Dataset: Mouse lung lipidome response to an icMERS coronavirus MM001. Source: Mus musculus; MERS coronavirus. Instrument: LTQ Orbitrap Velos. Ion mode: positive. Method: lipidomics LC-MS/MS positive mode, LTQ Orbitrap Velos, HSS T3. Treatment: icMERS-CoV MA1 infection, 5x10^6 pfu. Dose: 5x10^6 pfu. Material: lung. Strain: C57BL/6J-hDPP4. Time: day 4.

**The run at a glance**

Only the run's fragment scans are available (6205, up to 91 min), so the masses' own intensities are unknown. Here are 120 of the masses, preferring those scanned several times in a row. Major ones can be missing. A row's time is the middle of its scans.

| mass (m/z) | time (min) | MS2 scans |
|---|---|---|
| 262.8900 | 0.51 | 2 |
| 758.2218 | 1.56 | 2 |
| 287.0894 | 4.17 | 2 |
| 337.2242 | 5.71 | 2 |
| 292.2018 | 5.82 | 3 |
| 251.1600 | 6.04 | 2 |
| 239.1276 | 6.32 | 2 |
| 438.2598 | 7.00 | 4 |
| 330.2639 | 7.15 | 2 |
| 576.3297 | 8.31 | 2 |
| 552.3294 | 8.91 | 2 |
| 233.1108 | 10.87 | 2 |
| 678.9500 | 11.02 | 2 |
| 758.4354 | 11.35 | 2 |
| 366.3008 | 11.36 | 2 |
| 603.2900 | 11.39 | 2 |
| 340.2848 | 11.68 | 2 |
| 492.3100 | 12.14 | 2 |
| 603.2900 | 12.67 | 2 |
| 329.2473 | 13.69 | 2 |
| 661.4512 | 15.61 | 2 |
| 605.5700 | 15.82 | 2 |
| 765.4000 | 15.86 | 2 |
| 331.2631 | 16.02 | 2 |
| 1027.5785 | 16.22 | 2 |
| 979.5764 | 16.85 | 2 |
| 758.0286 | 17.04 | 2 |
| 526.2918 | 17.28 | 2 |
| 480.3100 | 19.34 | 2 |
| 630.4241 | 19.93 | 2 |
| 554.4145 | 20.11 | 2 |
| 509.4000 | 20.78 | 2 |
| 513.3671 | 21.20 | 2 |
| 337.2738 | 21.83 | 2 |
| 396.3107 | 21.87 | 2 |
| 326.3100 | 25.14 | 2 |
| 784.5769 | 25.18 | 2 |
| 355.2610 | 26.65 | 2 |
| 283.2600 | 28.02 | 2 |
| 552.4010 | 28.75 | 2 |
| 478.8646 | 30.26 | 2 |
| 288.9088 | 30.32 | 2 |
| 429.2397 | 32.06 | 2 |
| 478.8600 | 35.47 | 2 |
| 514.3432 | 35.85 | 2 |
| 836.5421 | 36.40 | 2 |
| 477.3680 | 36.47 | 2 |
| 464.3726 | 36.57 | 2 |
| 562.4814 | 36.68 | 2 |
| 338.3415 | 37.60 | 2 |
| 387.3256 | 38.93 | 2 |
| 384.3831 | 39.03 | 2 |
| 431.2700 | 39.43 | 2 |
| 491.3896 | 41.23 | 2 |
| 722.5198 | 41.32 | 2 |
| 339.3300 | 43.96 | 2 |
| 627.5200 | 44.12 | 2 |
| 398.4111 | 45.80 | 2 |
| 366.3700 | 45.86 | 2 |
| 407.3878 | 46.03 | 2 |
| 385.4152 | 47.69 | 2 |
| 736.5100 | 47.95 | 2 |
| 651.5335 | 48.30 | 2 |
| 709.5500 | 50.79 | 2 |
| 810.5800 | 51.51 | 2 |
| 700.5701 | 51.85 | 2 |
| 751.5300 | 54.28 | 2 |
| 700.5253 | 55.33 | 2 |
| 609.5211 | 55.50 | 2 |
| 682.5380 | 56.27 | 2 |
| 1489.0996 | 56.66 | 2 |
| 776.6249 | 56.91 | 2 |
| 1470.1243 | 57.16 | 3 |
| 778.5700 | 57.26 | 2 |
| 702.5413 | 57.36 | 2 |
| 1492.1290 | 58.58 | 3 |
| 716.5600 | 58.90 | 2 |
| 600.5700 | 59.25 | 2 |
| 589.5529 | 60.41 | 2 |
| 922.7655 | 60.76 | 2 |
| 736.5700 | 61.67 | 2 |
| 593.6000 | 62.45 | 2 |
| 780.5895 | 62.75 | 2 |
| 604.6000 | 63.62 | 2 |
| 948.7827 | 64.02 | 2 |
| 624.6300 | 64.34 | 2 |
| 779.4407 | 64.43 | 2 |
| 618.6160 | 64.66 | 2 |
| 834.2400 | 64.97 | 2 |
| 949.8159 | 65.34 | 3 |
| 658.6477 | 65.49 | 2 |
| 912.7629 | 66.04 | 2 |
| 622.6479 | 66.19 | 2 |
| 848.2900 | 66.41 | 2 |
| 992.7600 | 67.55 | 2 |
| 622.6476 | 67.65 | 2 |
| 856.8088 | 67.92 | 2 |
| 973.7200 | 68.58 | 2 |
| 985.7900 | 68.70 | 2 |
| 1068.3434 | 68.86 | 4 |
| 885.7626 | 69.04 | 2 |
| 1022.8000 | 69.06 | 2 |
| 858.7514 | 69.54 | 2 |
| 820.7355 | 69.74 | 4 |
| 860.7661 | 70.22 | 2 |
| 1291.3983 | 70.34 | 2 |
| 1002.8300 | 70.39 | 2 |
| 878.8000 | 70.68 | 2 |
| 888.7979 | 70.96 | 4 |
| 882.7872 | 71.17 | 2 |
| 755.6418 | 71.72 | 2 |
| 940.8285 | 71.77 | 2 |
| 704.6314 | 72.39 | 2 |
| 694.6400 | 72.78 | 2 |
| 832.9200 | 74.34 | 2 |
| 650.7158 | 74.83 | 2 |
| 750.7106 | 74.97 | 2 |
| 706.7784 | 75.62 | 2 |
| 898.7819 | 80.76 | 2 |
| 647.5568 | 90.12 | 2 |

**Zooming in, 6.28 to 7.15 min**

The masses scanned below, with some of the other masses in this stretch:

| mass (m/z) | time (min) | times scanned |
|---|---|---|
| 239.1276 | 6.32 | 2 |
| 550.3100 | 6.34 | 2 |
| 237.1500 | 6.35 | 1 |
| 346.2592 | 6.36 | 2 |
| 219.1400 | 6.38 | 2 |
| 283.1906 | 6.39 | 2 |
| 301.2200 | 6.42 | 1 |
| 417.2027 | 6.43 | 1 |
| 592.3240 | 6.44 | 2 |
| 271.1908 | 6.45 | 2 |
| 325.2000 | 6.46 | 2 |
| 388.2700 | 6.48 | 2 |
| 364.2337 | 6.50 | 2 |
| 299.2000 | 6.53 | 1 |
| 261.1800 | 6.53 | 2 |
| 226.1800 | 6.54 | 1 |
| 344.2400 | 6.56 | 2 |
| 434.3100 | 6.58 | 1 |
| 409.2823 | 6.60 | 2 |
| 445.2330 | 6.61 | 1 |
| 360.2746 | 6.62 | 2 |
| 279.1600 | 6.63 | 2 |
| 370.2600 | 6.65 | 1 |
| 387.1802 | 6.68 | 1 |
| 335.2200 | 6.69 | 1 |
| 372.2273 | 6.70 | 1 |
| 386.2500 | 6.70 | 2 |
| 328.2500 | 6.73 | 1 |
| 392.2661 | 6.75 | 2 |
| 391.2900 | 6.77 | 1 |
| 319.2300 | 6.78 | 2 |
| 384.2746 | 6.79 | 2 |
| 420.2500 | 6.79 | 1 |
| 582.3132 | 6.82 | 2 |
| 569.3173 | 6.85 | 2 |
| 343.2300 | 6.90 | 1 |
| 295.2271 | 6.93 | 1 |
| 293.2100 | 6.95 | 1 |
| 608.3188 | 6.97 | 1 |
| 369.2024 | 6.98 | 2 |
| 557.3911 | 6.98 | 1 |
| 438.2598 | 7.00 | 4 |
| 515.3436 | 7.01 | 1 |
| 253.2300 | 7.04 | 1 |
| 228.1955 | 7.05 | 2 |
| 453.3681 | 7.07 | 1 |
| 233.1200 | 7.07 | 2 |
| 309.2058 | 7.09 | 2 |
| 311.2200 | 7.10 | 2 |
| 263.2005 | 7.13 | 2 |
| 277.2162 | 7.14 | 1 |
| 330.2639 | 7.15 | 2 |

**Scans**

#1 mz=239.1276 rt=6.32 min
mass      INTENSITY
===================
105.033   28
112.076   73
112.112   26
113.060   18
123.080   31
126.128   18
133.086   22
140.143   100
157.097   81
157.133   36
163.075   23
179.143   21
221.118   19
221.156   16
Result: Mass differences fit H2O to 221.118. Best ion formula, uncertain: C13H19O4+. Another ion of the same compound would help confirm this.

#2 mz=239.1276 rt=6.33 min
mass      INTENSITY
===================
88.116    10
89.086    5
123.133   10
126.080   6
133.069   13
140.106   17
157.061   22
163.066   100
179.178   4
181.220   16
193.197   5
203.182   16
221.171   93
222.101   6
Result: Best ion formula, uncertain: C13H19O4+. Another ion of the same compound would help confirm this. Much of the strong signal is not assigned to this ion.

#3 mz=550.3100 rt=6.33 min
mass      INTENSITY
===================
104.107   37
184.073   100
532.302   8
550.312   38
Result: Tentatively the lipid LPC 18:3;O2 (C26H48NO9P, [M+H]+). Confidence 0.77.

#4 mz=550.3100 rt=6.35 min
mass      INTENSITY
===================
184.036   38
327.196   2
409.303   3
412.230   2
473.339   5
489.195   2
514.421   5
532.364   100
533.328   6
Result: Best ion formula, uncertain: C26H49NO9P+. This scan alone may not settle the call. Much of the strong signal is not assigned to this ion.

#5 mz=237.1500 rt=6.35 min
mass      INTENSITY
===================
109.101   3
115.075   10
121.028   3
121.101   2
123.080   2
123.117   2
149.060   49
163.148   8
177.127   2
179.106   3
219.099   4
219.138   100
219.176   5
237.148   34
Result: C14H21O3+; most likely C14H20O3 as [M+H]+. No structure assigned. Confidence 0.97. Class: Organooxygen compounds.

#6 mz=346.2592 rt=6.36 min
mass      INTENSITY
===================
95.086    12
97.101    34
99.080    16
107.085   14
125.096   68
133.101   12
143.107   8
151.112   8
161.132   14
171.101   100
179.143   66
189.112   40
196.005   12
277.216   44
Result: Best ion formula, uncertain: C18H36NO5+. Confidence 0.80.

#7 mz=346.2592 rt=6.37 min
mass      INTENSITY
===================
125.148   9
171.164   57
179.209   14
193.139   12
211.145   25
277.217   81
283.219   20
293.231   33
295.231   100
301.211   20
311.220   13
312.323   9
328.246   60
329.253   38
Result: Best ion formula, uncertain: C18H36NO5+. This scan alone may not settle the call.

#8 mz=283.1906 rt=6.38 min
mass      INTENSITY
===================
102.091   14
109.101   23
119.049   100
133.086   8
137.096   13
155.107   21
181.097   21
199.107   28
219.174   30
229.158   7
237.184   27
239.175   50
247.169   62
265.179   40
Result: Mass differences fit H2O to 265.179, 2 H2O to 247.169, CH2O2 to 237.184, CH2O2 + H2O to 219.174. Best ion formula, uncertain: C16H27O4+. Confidence 0.90.

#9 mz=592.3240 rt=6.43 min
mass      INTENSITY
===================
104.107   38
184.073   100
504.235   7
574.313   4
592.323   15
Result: Low-mass fragments fit 104.107 C5H14NO+. Tentative formulas, best first: C28H51NO10P+, score 0.72; C33H47NNaO7+, score 0.10. The first would be C28H50NO10P as [M+H]+.

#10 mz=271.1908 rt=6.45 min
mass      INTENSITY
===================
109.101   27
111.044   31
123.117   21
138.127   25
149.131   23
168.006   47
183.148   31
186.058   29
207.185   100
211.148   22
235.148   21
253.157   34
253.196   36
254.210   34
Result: Low-mass fragments fit 138.127 C9H16N+, 123.117 C9H15+, 109.101 C8H13+.

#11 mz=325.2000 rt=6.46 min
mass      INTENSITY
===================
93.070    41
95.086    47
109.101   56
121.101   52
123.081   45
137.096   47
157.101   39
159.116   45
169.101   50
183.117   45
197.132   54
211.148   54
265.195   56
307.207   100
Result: Low-mass fragments fit 169.101 C13H13+, 159.116 C12H15+, 121.101 C9H13+, 109.101 C8H13+, 95.086 C7H11+.

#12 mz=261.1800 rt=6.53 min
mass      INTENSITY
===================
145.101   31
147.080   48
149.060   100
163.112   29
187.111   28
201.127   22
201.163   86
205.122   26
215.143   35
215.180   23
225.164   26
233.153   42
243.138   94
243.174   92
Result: No annotation.

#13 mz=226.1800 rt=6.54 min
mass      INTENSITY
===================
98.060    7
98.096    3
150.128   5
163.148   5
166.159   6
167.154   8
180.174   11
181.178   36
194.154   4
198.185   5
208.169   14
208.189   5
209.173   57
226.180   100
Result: Mass differences fit H2O to 208.169, CH2O2 to 180.174, C2H4O2 to 166.159. Best ion formula, uncertain: C13H24NO2+.

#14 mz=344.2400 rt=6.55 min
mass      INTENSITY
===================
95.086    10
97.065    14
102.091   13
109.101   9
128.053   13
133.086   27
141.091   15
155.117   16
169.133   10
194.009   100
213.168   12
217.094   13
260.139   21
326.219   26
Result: Best ion formula, uncertain: C18H34NO5+. This spectrum alone may not be enough to confirm it.

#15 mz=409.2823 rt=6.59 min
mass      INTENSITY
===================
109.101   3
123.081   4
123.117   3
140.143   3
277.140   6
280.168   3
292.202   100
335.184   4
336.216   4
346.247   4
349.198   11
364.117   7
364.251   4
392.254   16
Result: Best ion formula, uncertain: C21H37N4O4+. Confidence 0.69.
Chance of each structure for C21H36N4O4 [M+H]+:
- CCCCCCCCCC(=O)NC(Cc1cnc[nH]1)C(=O)NC(C(=O)O)C(C)C (in silico) (0.13)
- not listed (0.87)

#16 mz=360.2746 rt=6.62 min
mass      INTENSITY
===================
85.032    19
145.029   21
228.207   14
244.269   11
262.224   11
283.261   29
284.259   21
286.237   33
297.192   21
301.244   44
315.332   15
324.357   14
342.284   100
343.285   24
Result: Best ion formula, uncertain: C19H38NO5+.

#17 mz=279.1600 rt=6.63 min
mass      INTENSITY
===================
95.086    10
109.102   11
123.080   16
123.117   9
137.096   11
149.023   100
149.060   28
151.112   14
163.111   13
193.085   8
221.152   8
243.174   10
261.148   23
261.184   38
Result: C16H23O4+; most likely C16H22O4 as [M+H]+. No structure assigned. Confidence 0.93. Class: Benzene and substituted derivatives.

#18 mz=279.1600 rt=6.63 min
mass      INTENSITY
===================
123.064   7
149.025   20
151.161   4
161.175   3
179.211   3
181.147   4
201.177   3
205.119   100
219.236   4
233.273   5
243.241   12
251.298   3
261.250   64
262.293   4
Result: Composition C16H23O4+; not identified further. This scan alone may not settle the call. Much of the strong signal is not assigned to this ion.

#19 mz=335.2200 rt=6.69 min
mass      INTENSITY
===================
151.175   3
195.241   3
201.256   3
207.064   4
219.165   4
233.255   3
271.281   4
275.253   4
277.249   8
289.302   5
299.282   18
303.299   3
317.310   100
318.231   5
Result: Best ion formula, uncertain: C20H31O4+. This scan alone may not settle the call. Much of the strong signal is not assigned to this ion.

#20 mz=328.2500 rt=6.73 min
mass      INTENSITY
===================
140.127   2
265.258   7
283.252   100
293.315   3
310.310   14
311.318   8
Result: Tentative formulas, best first: C18H34NO4+, score 0.10.

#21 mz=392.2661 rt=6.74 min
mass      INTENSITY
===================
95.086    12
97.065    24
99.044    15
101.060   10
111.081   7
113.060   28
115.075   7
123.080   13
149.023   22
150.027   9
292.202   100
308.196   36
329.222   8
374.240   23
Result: Low-mass fragments fit 111.081 C7H11O+, 95.086 C7H11+. Tentative formulas, best first: C19H38NO7+, score 0.10.

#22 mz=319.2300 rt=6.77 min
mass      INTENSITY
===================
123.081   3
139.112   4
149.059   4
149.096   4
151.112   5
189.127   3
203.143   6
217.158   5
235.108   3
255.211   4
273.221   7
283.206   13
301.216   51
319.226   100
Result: No confident match or formula.

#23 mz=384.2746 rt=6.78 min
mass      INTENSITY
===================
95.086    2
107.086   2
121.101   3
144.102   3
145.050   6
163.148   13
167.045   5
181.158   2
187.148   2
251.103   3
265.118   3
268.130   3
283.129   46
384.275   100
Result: Best ion formula, uncertain: C21H38NO5+.

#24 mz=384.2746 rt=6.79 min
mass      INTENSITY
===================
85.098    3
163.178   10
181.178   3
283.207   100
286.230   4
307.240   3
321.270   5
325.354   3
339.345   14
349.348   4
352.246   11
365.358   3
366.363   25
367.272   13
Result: Best ion formula, uncertain: C21H38NO5+. Confidence 0.55.

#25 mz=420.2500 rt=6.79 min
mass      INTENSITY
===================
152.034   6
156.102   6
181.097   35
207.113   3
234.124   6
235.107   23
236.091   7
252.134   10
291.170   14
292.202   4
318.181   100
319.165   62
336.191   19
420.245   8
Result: C22H34N3O5+; most likely C22H33N3O5 as [M+H]+. No structure assigned. Confidence 0.71. Class: Carboxylic acids and derivatives.

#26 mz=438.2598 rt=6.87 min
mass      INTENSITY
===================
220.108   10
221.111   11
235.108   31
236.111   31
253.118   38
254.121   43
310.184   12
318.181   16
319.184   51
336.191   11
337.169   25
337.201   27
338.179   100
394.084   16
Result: Best ion formula, uncertain: C22H36N3O6+. Another ion of the same compound would help confirm this.

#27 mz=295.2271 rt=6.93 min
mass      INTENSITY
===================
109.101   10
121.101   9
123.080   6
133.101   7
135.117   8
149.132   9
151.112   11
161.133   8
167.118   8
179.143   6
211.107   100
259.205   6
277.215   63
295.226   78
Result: Mass differences fit H2O to 277.215. Composition C18H31O3+; not identified further.

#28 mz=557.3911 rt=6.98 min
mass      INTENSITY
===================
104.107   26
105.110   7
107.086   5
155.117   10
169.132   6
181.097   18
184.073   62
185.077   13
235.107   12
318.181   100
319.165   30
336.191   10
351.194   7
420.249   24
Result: Low-mass fragments fit 107.086 C8H11+, 104.107 C5H14NO+.

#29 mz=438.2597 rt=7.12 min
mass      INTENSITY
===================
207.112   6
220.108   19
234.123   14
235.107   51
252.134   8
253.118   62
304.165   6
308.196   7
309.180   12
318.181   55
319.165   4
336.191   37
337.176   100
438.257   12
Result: C22H36N3O6+; most likely C22H35N3O6 as [M+H]+. No structure assigned. Confidence 0.82. Class: Carboxylic acids and derivatives.

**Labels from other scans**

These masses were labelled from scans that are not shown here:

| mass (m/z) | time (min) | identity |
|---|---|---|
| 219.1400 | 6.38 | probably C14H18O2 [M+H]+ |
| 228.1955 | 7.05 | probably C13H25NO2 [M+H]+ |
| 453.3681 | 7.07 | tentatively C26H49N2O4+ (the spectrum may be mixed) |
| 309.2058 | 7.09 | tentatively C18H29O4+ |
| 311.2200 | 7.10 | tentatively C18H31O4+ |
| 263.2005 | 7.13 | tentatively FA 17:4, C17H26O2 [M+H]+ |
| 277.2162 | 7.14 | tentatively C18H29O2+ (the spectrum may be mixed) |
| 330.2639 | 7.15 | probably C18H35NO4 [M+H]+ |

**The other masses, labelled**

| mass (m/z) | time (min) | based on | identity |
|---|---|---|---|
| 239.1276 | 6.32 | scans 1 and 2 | tentatively C13H19O4+ |
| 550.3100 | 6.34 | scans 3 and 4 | tentatively LPC 18:3;O2, C26H48NO9P [M+H]+ |
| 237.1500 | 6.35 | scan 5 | probably C14H20O3 [M+H]+ |
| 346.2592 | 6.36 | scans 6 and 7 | tentatively C18H36NO5+ |
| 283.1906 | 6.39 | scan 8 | tentatively C16H27O4+ |
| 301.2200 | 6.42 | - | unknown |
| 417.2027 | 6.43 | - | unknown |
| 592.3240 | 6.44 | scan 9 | unknown |
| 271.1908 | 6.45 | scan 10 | unknown |
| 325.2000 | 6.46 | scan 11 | unknown |
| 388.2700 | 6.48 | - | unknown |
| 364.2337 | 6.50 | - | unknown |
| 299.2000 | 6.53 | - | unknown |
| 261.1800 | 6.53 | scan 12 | unknown |
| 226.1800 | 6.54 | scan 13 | tentatively C13H24NO2+ |
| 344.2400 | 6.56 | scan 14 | tentatively C18H34NO5+ |
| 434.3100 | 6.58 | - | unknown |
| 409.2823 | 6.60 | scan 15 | tentatively C21H37N4O4+ |
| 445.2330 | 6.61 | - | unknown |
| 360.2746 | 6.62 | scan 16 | tentatively C19H38NO5+ |
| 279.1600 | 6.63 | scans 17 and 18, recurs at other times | probably C16H22O4 [M+H]+ (perhaps background, or a peak's tail) |
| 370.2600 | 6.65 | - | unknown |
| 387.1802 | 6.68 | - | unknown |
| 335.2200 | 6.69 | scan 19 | tentatively C20H31O4+ (the spectrum may be mixed) |
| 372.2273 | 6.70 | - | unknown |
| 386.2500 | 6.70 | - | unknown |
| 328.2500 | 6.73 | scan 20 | unknown |
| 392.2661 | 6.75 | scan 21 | unknown |
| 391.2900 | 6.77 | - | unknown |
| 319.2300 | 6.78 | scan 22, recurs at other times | unknown (perhaps background, or a peak's tail) |
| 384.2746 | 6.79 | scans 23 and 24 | tentatively C21H38NO5+ |
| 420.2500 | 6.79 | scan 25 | probably C22H33N3O5 [M+H]+ |
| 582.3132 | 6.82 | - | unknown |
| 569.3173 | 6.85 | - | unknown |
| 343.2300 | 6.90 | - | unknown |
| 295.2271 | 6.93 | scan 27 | probably C18H31O3+ |
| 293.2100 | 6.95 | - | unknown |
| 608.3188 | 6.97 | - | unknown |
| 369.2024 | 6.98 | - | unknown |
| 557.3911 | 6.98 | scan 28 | unknown |
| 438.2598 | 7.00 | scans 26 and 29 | probably C22H35N3O6 [M+H]+ |
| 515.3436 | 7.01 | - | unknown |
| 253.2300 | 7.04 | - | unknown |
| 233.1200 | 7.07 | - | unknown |